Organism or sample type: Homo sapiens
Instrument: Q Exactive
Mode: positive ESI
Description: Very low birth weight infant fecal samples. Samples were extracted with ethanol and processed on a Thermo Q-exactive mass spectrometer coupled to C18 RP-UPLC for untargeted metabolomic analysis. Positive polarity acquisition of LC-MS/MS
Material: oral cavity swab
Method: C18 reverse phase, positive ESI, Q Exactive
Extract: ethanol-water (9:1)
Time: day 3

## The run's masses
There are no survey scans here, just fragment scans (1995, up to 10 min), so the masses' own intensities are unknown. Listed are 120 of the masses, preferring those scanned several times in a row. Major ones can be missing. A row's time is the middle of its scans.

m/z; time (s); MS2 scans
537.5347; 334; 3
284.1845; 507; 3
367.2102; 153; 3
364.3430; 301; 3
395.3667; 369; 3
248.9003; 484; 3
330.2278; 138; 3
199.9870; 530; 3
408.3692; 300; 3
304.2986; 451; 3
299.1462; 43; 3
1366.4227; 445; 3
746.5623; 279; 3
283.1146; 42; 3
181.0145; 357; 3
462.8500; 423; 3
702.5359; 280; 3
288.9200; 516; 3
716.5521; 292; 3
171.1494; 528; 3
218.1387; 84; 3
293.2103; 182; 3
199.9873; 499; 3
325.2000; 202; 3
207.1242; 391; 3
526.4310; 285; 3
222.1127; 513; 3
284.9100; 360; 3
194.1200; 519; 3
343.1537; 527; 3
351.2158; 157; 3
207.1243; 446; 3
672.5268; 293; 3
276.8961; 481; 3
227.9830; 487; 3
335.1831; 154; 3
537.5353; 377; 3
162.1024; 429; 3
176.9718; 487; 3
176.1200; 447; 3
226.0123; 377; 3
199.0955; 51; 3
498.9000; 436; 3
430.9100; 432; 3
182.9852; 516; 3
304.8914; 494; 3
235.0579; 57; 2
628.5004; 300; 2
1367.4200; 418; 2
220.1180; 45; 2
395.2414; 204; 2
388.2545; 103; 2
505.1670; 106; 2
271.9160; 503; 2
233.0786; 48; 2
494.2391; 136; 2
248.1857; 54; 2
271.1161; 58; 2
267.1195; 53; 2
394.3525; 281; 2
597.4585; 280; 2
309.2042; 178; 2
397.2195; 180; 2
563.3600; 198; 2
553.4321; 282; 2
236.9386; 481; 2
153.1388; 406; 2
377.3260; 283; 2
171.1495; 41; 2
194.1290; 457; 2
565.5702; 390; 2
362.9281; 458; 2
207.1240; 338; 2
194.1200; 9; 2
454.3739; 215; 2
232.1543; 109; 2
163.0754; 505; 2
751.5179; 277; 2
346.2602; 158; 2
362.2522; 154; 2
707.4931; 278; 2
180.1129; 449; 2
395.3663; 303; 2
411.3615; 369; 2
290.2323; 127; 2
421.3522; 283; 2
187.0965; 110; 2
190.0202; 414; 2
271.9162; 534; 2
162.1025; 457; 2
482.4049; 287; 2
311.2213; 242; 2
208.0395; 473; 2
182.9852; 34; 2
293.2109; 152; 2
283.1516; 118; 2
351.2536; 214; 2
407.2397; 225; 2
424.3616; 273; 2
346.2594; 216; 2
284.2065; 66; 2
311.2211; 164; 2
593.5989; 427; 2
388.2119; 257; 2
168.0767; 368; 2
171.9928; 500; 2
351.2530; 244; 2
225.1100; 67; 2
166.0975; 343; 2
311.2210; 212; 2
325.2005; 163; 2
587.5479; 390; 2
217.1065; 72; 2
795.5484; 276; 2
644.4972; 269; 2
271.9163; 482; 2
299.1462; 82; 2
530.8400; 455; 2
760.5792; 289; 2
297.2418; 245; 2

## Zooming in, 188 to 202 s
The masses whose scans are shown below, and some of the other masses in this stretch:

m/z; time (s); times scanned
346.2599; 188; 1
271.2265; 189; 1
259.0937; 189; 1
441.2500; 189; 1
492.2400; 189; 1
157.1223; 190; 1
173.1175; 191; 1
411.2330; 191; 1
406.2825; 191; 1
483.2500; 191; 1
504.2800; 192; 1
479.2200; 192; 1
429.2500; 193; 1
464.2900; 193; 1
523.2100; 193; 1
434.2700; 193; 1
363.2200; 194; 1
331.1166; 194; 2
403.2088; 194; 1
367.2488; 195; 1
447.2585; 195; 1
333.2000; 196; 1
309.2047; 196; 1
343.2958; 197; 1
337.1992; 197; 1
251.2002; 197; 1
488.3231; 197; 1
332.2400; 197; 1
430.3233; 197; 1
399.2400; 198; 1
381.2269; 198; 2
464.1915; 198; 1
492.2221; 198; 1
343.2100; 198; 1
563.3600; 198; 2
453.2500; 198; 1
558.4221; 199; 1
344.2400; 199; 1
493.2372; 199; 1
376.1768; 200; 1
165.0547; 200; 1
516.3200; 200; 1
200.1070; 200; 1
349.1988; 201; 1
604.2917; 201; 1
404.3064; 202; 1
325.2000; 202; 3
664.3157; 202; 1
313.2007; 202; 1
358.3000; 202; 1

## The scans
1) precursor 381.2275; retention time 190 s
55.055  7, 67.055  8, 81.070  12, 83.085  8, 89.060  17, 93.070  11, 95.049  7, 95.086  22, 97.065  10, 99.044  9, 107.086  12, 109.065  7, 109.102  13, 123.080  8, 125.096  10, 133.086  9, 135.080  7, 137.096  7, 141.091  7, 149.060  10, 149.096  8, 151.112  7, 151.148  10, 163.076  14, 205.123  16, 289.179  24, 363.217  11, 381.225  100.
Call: A weak lead: MG 18:5;O2, C21H32O6, [M+H]+. A better scan would help confirm this. (p = 0.73).
Peak assignments: 381.225: precursor | 363.217: C21H31O5+ loss of H2O | 289.179: C18H25O3+ loss of C3H8O3 | 205.123: C13H17O2+ | 163.076: C10H11O2+ | 151.148: C11H19+ | 151.112: C10H15O+ | 149.096: C10H13O+ | 149.060: C9H9O2+ | 141.091: C8H13O2+ | 137.096: C9H13O+ | 135.080: C9H11O+ | 125.096: C8H13O+ | 123.080: C8H11O+ | 109.102: C8H13+ | 109.065: C7H9O+ | 107.086: C8H11+ | 99.044: C5H7O2+ | 97.065: C6H9O+ | 95.086: C7H11+ | 95.049: C6H7O+ | 93.070: C7H9+ | 83.085: C6H11+ | 81.070: C6H9+ | 67.055: C5H7+ | 55.055: C4H7+

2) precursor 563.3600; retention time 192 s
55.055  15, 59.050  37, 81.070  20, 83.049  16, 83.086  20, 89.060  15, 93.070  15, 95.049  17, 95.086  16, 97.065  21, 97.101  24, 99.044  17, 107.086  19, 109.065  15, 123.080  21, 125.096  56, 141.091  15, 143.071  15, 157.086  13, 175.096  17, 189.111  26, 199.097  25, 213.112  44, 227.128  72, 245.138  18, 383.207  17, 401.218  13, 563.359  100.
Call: By mass alone: 107.086 C8H11+, 97.101 C7H13+, 95.086 C7H11+, 93.070 C7H9+, 89.060 C4H9O2+, 83.086 C6H11+, 81.070 C6H9+, 59.050 C3H7O+, 55.055 C4H7+. Possible markers: 89.060 (polyethylene glycol unit). Ranked ion formulas (unconfirmed): C32H51O8+ 0.21.

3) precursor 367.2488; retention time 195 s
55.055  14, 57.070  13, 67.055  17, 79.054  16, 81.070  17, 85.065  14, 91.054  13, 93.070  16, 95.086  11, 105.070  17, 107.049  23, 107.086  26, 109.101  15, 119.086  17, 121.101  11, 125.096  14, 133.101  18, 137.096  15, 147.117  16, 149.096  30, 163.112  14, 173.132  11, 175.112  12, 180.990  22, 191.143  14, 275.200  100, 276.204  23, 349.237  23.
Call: A weak lead: MG 18:4;O, C21H34O5, [M+H]+. (p = 0.68).
Peak assignments: 349.237: C21H33O4+ loss of H2O | 275.200: C18H27O2+ loss of C3H8O3 | 191.143: C13H19O+ | 175.112: C12H15O+ | 173.132: C13H17+ | 163.112: C11H15O+ | 149.096: C10H13O+ | 147.117: C11H15+ | 137.096: C9H13O+ | 133.101: C10H13+ | 125.096: C8H13O+ | 121.101: C9H13+ | 119.086: C9H11+ | 109.101: C8H13+ | 107.086: C8H11+ | 107.049: C7H7O+ | 105.070: C8H9+ | 95.086: C7H11+ | 93.070: C7H9+ | 91.054: C7H7+ | 85.065: C5H9O+ | 81.070: C6H9+ | 79.054: C6H7+ | 67.055: C5H7+ | 57.070: C4H9+ | 55.055: C4H7+

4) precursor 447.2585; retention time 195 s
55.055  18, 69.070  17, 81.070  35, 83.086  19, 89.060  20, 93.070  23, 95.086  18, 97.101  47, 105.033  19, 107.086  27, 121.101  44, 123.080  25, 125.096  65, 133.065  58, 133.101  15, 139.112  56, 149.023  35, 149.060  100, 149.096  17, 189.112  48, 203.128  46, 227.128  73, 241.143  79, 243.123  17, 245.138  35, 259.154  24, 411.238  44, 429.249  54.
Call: Best ion formula, uncertain: C22H39O9+.
Peak assignments: 429.249: C22H37O8+ loss of H2O | 411.238: C22H35O7+ loss of 2 H2O | 259.154: C13H23O5+ | 245.138: C12H21O5+ | 243.123: C12H19O5+ | 241.143: C13H21O4+ | 227.128: C12H19O4+ | 203.128: C10H19O4+ | 189.112: C9H17O4+ | 149.096: C10H13O+ | 149.060: C9H9O2+ | 149.023: C8H5O3+ | 139.112: C9H15O+ | 133.101: C10H13+ | 133.065: C9H9O+ | 125.096: C8H13O+ | 123.080: C8H11O+ | 121.101: C9H13+ | 107.086: C8H11+ | 105.033: C7H5O+ | 97.101: C7H13+ | 95.086: C7H11+ | 93.070: C7H9+ | 89.060: C4H9O2+ | 83.086: C6H11+ | 81.070: C6H9+ | 69.070: C5H9+ | 55.055: C4H7+

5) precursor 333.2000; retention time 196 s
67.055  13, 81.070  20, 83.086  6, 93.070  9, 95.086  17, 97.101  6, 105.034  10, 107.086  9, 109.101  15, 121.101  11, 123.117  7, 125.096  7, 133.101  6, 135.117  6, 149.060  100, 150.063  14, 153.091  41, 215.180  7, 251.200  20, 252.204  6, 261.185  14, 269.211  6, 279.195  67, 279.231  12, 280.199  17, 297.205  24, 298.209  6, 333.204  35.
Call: By mass alone: 135.117 C10H15+, 133.101 C10H13+, 123.117 C9H15+, 121.101 C9H13+, 109.101 C8H13+, 107.086 C8H11+, 97.101 C7H13+, 95.086 C7H11+, 93.070 C7H9+, 83.086 C6H11+, 81.070 C6H9+, 67.055 C5H7+.

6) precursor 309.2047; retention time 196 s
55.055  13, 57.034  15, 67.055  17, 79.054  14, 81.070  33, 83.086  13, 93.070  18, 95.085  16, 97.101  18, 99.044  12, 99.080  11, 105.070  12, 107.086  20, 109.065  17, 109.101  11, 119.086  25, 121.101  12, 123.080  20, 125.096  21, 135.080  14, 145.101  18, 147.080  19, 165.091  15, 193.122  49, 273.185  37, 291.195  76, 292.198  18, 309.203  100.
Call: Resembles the [M+H-H2O]+ spectrum of FA 18:3;O2 (m/z 293.2111); the precursor differs by +O. That gives C18H29O4+. The formula is firmer than the structure.
Peak assignments: 309.203: precursor | 291.195: C18H27O3+ loss of H2O | 193.122: C12H17O2+ | 165.091: C10H13O2+ | 147.080: C10H11O+ | 145.101: C11H13+ | 135.080: C9H11O+ | 125.096: C8H13O+ | 123.080: C8H11O+ | 121.101: C9H13+ | 119.086: C9H11+ | 109.101: C8H13+ | 109.065: C7H9O+ | 107.086: C8H11+ | 105.070: C8H9+ | 99.080: C6H11O+ | 99.044: C5H7O2+ | 97.101: C7H13+ | 95.085: C7H11+ | 93.070: C7H9+ | 83.086: C6H11+ | 81.070: C6H9+ | 79.054: C6H7+ | 67.055: C5H7+ | 57.034: C3H5O+ | 55.055: C4H7+

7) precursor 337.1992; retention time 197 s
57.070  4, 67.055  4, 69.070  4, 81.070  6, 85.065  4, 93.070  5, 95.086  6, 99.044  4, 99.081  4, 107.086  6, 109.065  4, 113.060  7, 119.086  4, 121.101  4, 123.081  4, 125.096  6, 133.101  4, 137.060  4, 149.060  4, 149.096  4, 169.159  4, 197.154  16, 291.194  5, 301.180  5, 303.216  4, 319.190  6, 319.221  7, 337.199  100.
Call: Composition C19H29O5+; not identified further. A better scan would help confirm this. (p = 0.95).
Peak assignments: 337.199: precursor | 319.190: C19H27O4+ loss of H2O | 301.180: C19H25O3+ loss of 2 H2O | 291.194: C18H27O3+ loss of CH2O2 | 197.154: C12H21O2+ | 169.159: C11H21O+ | 149.096: C10H13O+ | 149.060: C9H9O2+ | 137.060: C8H9O2+ | 133.101: C10H13+ | 125.096: C8H13O+ | 123.081: C8H11O+ | 121.101: C9H13+ | 119.086: C9H11+ | 113.060: C6H9O2+ | 109.065: C7H9O+ | 107.086: C8H11+ | 99.081: C6H11O+ | 99.044: C5H7O2+ | 95.086: C7H11+ | 93.070: C7H9+ | 85.065: C5H9O+ | 81.070: C6H9+ | 69.070: C5H9+ | 67.055: C5H7+ | 57.070: C4H9+

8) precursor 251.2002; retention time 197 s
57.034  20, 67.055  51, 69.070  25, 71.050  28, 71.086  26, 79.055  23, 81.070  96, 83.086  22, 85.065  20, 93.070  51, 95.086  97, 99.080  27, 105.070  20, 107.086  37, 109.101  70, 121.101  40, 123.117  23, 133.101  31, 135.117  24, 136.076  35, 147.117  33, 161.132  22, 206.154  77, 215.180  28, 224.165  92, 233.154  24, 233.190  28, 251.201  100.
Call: Ion C16H27O2+, likely [M+H]+ of C16H26O2; structure open. (p = 0.74).
Peak assignments: 251.201: precursor | 233.190: C16H25O+ loss of H2O | 215.180: C16H23+ loss of 2 H2O | 161.132: C12H17+ loss of C4H10O2 | 147.117: C11H15+ | 135.117: C10H15+ | 133.101: C10H13+ | 123.117: C9H15+ | 121.101: C9H13+ | 109.101: C8H13+ | 107.086: C8H11+ | 105.070: C8H9+ | 99.080: C6H11O+ | 95.086: C7H11+ | 93.070: C7H9+ | 85.065: C5H9O+ | 83.086: C6H11+ | 81.070: C6H9+ | 79.055: C6H7+ | 71.086: C5H11+ | 71.050: C4H7O+ | 69.070: C5H9+ | 67.055: C5H7+ | 57.034: C3H5O+

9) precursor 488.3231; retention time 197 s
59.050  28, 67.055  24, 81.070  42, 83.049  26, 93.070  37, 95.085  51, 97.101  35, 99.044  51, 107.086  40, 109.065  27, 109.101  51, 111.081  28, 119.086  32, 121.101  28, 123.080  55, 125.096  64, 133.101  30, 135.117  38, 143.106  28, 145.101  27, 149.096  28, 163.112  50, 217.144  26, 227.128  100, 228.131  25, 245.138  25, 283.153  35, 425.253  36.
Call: Best ion formula, uncertain: C25H46NO8+. (p = 0.51).
Peak assignments: 425.253: C23H37O7+ | 283.153: C15H23O5+ | 245.138: C12H21O5+ | 227.128: C12H19O4+ | 217.144: C11H21O4+ | 163.112: C11H15O+ | 149.096: C10H13O+ | 145.101: C11H13+ | 143.106: C8H15O2+ | 135.117: C10H15+ | 133.101: C10H13+ | 125.096: C8H13O+ | 123.080: C8H11O+ | 121.101: C9H13+ | 119.086: C9H11+ | 111.081: C7H11O+ | 109.101: C8H13+ | 109.065: C7H9O+ | 107.086: C8H11+ | 99.044: C5H7O2+ | 97.101: C7H13+ | 95.085: C7H11+ | 93.070: C7H9+ | 83.049: C5H7O+ | 81.070: C6H9+ | 67.055: C5H7+ | 59.050: C3H7O+

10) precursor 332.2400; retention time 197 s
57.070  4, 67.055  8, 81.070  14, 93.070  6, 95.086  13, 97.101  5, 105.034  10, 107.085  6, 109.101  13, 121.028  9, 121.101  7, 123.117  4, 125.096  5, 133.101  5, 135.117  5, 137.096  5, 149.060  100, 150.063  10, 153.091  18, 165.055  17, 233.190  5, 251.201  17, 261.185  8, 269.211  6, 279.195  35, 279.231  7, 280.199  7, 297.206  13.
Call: Tentatively 5-oxoheptadecanedioic acid, O=C(O)CCCCCCCCCCCC(=O)CCCC(=O)O or a related isomer (C17H30O5, [M+NH4]+). (p = 0.51). Likely class: Fatty Acyls.
Peak assignments: 297.206: C17H29O4+ loss of H2O + NH3 | 279.195: C17H27O3+ loss of 2 H2O + NH3 | 269.211: C16H29O3+ loss of CH5NO2 | 261.185: C17H25O2+ | 251.201: C16H27O2+ | 233.190: C16H25O+ | 165.055: C9H9O3+ | 153.091: C9H13O2+ | 149.060: C9H9O2+ | 137.096: C9H13O+ | 135.117: C10H15+ | 133.101: C10H13+ | 125.096: C8H13O+ | 123.117: C9H15+ | 121.101: C9H13+ | 121.028: C7H5O2+ | 109.101: C8H13+ | 107.085: C8H11+ | 105.034: C7H5O+ | 97.101: C7H13+ | 95.086: C7H11+ | 93.070: C7H9+ | 81.070: C6H9+ | 67.055: C5H7+ | 57.070: C4H9+

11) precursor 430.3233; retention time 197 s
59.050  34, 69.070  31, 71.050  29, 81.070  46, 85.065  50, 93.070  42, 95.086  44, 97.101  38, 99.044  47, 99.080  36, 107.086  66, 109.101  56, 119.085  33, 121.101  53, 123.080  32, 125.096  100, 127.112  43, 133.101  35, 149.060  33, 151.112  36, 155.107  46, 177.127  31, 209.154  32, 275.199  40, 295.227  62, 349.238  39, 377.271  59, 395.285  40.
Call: Neutral losses: H2O + NH3 to 395.285. By mass alone: 133.101 C10H13+, 121.101 C9H13+, 119.085 C9H11+, 109.101 C8H13+, 107.086 C8H11+, 97.101 C7H13+, 95.086 C7H11+, 93.070 C7H9+, 81.070 C6H9+, 69.070 C5H9+, 59.050 C3H7O+.

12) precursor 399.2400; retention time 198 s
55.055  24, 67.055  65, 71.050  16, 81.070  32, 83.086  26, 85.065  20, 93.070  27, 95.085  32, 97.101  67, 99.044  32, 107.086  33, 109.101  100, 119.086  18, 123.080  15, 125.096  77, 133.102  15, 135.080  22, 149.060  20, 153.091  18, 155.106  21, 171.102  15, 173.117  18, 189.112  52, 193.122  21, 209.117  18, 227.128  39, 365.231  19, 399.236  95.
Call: Best ion formula, uncertain: C21H35O7+. A better scan would help confirm this. (p = 0.75).
Peak assignments: 399.236: precursor | 227.128: C12H19O4+ | 209.117: C12H17O3+ | 193.122: C12H17O2+ | 189.112: C9H17O4+ | 173.117: C9H17O3+ | 171.102: C9H15O3+ | 155.106: C9H15O2+ | 153.091: C9H13O2+ | 149.060: C9H9O2+ | 135.080: C9H11O+ | 133.102: C10H13+ | 125.096: C8H13O+ | 123.080: C8H11O+ | 119.086: C9H11+ | 109.101: C8H13+ | 107.086: C8H11+ | 99.044: C5H7O2+ | 97.101: C7H13+ | 95.085: C7H11+ | 93.070: C7H9+ | 85.065: C5H9O+ | 83.086: C6H11+ | 81.070: C6H9+ | 71.050: C4H7O+ | 67.055: C5H7+ | 55.055: C4H7+

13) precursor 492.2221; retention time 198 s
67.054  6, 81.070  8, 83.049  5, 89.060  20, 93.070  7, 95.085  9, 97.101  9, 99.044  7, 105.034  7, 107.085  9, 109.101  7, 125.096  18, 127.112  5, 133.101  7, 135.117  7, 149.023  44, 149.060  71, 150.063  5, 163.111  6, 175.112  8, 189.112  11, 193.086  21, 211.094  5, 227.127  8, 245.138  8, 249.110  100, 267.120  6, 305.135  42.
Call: Ion C25H34NO9+, likely [M+NH4]+ of C25H30O9; structure open. A better scan would help confirm this. (p = 0.75).
Peak assignments: 245.138: C12H21O5+ | 227.127: C12H19O4+ | 193.086: C11H13O3+ | 189.112: C9H17O4+ | 175.112: C12H15O+ | 163.111: C11H15O+ | 149.060: C9H9O2+ | 149.023: C8H5O3+ | 135.117: C10H15+ | 133.101: C10H13+ | 127.112: C8H15O+ | 125.096: C8H13O+ | 109.101: C8H13+ | 107.085: C8H11+ | 105.034: C7H5O+ | 99.044: C5H7O2+ | 97.101: C7H13+ | 95.085: C7H11+ | 93.070: C7H9+ | 89.060: C4H9O2+ | 83.049: C5H7O+ | 81.070: C6H9+ | 67.054: C5H7+

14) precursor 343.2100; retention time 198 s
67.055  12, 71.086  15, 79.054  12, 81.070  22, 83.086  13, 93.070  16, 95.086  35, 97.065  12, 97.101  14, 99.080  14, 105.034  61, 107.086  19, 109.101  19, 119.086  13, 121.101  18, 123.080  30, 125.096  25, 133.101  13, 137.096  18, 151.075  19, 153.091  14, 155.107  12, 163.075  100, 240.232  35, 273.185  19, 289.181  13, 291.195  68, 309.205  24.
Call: Ion C18H31O6+, likely [M+H]+ of C18H30O6; structure open. A better scan would help confirm this. (p = 0.76).
Peak assignments: 289.181: C18H25O3+ loss of 3 H2O | 163.075: C10H11O2+ | 155.107: C9H15O2+ | 153.091: C9H13O2+ | 151.075: C9H11O2+ | 137.096: C9H13O+ | 133.101: C10H13+ | 125.096: C8H13O+ | 123.080: C8H11O+ | 121.101: C9H13+ | 119.086: C9H11+ | 109.101: C8H13+ | 107.086: C8H11+ | 105.034: C7H5O+ | 99.080: C6H11O+ | 97.101: C7H13+ | 97.065: C6H9O+ | 95.086: C7H11+ | 93.070: C7H9+ | 83.086: C6H11+ | 81.070: C6H9+ | 79.054: C6H7+ | 71.086: C5H11+ | 67.055: C5H7+

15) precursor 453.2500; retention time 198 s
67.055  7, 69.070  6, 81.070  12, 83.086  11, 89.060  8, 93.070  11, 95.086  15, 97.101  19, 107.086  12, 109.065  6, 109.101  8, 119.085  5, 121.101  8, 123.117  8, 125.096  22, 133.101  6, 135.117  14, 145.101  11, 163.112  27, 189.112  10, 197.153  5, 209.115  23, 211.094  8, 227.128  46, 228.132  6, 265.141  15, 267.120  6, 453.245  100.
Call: Best ion formula, uncertain: C24H37O8+. This ion alone may not settle the call. (p = 0.62).
Peak assignments: 453.245: precursor | 227.128: C12H19O4+ | 197.153: C12H21O2+ | 189.112: C9H17O4+ | 163.112: C11H15O+ | 145.101: C11H13+ | 135.117: C10H15+ | 133.101: C10H13+ | 125.096: C8H13O+ | 123.117: C9H15+ | 121.101: C9H13+ | 119.085: C9H11+ | 109.101: C8H13+ | 109.065: C7H9O+ | 107.086: C8H11+ | 97.101: C7H13+ | 95.086: C7H11+ | 93.070: C7H9+ | 89.060: C4H9O2+ | 83.086: C6H11+ | 81.070: C6H9+ | 69.070: C5H9+ | 67.055: C5H7+

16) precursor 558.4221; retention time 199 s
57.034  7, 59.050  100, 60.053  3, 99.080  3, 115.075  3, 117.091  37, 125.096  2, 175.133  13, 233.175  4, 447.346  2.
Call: Likely PPG (9), CC(O)COC(C)COC(C)COC(C)COC(C)COC(C)COC(C)COC(C)COC(C)CO (C27H56O10, [M+NH4]+). (p = 0.90).
Peak assignments: 233.175: C12H25O4+ | 175.133: C9H19O3+ | 117.091: C6H13O2+ | 59.050: C3H7O+ | 57.034: C3H5O+
Candidates for C27H56O10 [M+NH4]+, with the chance of each: PPG (9), CC(O)COC(C)COC(C)COC(C)COC(C)COC(C)COC(C)COC(C)COC(C)CO, p=0.90 | not listed, p=0.10

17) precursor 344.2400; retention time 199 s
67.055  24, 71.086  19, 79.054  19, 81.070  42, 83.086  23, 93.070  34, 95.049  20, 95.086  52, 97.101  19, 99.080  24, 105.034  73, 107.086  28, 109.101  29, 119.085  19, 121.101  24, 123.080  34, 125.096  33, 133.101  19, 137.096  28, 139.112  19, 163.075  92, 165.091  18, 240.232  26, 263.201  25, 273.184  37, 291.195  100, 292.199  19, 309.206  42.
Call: Best ion formula, uncertain: C18H34NO5+. A better scan would help confirm this. (p = 0.73).
Peak assignments: 309.206: C18H29O4+ loss of H2O + NH3 | 291.195: C18H27O3+ loss of 2 H2O + NH3 | 273.184: C18H25O2+ | 263.201: C17H27O2+ | 240.232: C15H30NO+ | 165.091: C10H13O2+ | 163.075: C10H11O2+ | 139.112: C9H15O+ | 137.096: C9H13O+ | 133.101: C10H13+ | 125.096: C8H13O+ | 123.080: C8H11O+ | 121.101: C9H13+ | 119.085: C9H11+ | 109.101: C8H13+ | 107.086: C8H11+ | 105.034: C7H5O+ | 99.080: C6H11O+ | 97.101: C7H13+ | 95.086: C7H11+ | 95.049: C6H7O+ | 93.070: C7H9+ | 83.086: C6H11+ | 81.070: C6H9+ | 79.054: C6H7+ | 71.086: C5H11+ | 67.055: C5H7+

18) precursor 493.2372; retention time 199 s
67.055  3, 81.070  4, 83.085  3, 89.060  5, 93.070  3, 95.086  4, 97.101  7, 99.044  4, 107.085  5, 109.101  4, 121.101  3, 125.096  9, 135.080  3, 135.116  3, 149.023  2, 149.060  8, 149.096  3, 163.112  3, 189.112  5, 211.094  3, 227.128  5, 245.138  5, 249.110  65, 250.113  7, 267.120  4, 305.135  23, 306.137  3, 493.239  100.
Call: Ion C24H38NaO9+, likely [M+Na]+ of C24H38O9; structure open. (p = 0.85).
Peak assignments: 493.239: precursor | 305.135: C15H22NaO5+ | 267.120: C12H20NaO5+ | 249.110: C12H18NaO4+ | 227.128: C12H19O4+ | 211.094: C9H16NaO4+ | 189.112: C9H17O4+ | 163.112: C11H15O+ | 149.096: C10H13O+ | 149.060: C9H9O2+ | 135.116: C10H15+ | 135.080: C9H11O+ | 125.096: C8H13O+ | 121.101: C9H13+ | 109.101: C8H13+ | 107.085: C8H11+ | 99.044: C5H7O2+ | 97.101: C7H13+ | 95.086: C7H11+ | 93.070: C7H9+ | 89.060: C4H9O2+ | 83.085: C6H11+ | 81.070: C6H9+ | 67.055: C5H7+

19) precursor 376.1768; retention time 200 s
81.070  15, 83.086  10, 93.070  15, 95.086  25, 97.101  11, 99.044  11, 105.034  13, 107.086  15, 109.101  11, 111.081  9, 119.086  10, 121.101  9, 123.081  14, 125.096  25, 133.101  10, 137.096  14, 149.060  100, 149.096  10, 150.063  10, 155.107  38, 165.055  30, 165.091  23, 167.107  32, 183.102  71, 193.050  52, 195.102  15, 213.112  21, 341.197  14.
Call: Best ion formula, uncertain: C20H26NO6+. A better scan would help confirm this. (p = 0.77).
Peak assignments: 213.112: C11H17O4+ | 195.102: C11H15O3+ | 193.050: C10H9O4+ | 183.102: C10H15O3+ | 167.107: C10H15O2+ | 165.091: C10H13O2+ | 165.055: C9H9O3+ | 155.107: C9H15O2+ | 149.096: C10H13O+ | 149.060: C9H9O2+ | 137.096: C9H13O+ | 133.101: C10H13+ | 125.096: C8H13O+ | 123.081: C8H11O+ | 121.101: C9H13+ | 119.086: C9H11+ | 111.081: C7H11O+ | 109.101: C8H13+ | 107.086: C8H11+ | 105.034: C7H5O+ | 99.044: C5H7O2+ | 97.101: C7H13+ | 95.086: C7H11+ | 93.070: C7H9+ | 83.086: C6H11+ | 81.070: C6H9+

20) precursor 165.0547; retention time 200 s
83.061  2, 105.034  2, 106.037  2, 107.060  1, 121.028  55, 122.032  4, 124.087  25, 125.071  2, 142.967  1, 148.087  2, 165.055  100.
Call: Best ion formula, uncertain: C9H9O3+. (p = 0.67).
Peak assignments: 165.055: precursor | 121.028: C7H5O2+ loss of C2H4O | 105.034: C7H5O+ loss of C2H4O2

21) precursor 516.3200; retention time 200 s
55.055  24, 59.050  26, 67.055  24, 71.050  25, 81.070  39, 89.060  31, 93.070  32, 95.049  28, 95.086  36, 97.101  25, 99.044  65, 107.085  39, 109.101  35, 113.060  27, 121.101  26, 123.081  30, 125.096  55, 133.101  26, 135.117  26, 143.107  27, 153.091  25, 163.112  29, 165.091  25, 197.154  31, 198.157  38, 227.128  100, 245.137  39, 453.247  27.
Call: Best ion formula, uncertain: C26H46NO9+. (p = 0.51).
Peak assignments: 453.247: C24H37O8+ | 245.137: C12H21O5+ | 227.128: C12H19O4+ | 197.154: C12H21O2+ | 165.091: C10H13O2+ | 163.112: C11H15O+ | 153.091: C9H13O2+ | 143.107: C8H15O2+ | 135.117: C10H15+ | 133.101: C10H13+ | 125.096: C8H13O+ | 123.081: C8H11O+ | 121.101: C9H13+ | 113.060: C6H9O2+ | 109.101: C8H13+ | 107.085: C8H11+ | 99.044: C5H7O2+ | 97.101: C7H13+ | 95.086: C7H11+ | 95.049: C6H7O+ | 93.070: C7H9+ | 89.060: C4H9O2+ | 81.070: C6H9+ | 71.050: C4H7O+ | 67.055: C5H7+ | 59.050: C3H7O+ | 55.055: C4H7+
Candidates for C26H42O9 [M+NH4]+, with the chance of each: Pseudomonic acid D, CC(=CC(=O)OCCCCC=CCCC(=O)O)CC1OCC(CC2OC2C(C)C(C)O)C(O)C1O, p=0.43 | not listed, p=0.57

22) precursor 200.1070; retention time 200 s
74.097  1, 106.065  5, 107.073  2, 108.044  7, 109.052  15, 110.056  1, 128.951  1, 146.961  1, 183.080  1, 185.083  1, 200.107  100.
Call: Ion C13H14NO+, likely [M+H]+ of C13H13NO; structure open. (p = 1.00). Likely class: Benzene and substituted derivatives.
Peak assignments: 200.107: precursor | 183.080: C13H11O+ loss of NH3 | 109.052: C6H7NO+• | 108.044: C6H6NO+ loss of C7H8 | 107.073: C7H9N+• | 106.065: C7H8N+ loss of C6H6O
Candidates for C13H13NO [M+H]+, with the chance of each: p-(p-Toluidino)phenol, Cc1ccc(Nc2ccc(O)cc2)cc1, p=0.16 | 4-(2-methylanilino)phenol, Cc1ccccc1Nc1ccc(O)cc1, p=0.03 | not listed, p=0.81

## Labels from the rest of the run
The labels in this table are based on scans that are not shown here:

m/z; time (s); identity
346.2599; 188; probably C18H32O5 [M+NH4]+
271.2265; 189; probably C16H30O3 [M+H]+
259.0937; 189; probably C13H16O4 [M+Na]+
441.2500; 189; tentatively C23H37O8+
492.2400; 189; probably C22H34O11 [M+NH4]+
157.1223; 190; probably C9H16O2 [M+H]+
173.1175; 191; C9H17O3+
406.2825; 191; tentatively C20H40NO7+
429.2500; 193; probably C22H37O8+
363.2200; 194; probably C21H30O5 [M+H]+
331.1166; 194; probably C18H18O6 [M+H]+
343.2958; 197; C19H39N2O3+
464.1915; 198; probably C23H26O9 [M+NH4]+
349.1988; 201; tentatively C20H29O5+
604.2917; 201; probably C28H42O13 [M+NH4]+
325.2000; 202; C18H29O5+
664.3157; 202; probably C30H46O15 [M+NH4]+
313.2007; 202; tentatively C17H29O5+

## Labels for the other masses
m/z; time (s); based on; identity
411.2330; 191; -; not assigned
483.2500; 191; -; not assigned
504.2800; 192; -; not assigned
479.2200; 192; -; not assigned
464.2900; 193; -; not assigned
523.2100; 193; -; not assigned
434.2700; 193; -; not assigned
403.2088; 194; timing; probably [M+Na]+ of the molecule that gives 381.2269 (tentatively MG 18:5;O2)
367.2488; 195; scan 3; tentatively MG 18:4;O, C21H34O5 [M+H]+
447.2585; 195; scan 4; tentatively C22H39O9+
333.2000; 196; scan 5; not assigned
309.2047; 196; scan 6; C18H29O4+
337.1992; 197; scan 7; probably C19H29O5+
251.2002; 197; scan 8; probably C16H26O2 [M+H]+
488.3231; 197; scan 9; tentatively C25H46NO8+
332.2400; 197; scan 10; tentatively 5-oxoheptadecanedioic acid or an isomer, C17H30O5 [M+NH4]+
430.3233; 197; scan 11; not assigned
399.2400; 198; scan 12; tentatively C21H35O7+
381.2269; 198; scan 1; tentatively MG 18:5;O2, C21H32O6 [M+H]+
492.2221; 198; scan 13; probably C25H30O9 [M+NH4]+
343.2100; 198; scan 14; probably C18H30O6 [M+H]+
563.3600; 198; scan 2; not assigned
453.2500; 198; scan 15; tentatively C24H37O8+
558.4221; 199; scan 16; likely PPG (9), C27H56O10 [M+NH4]+, usually a lab contaminant
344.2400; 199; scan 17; tentatively C18H34NO5+
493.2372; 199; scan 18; probably C24H38O9 [M+Na]+
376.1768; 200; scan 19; tentatively C20H26NO6+
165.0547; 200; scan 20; tentatively C9H9O3+
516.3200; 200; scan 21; tentatively C26H46NO9+
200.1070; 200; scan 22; probably C13H13NO [M+H]+
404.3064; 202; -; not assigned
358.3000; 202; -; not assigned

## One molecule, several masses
- At 198 s, 2 masses probably come from one molecule, tentatively MG 18:5;O2 (C21H32O6): 381.2269 [M+H]+ and 403.2088 [M+Na]+.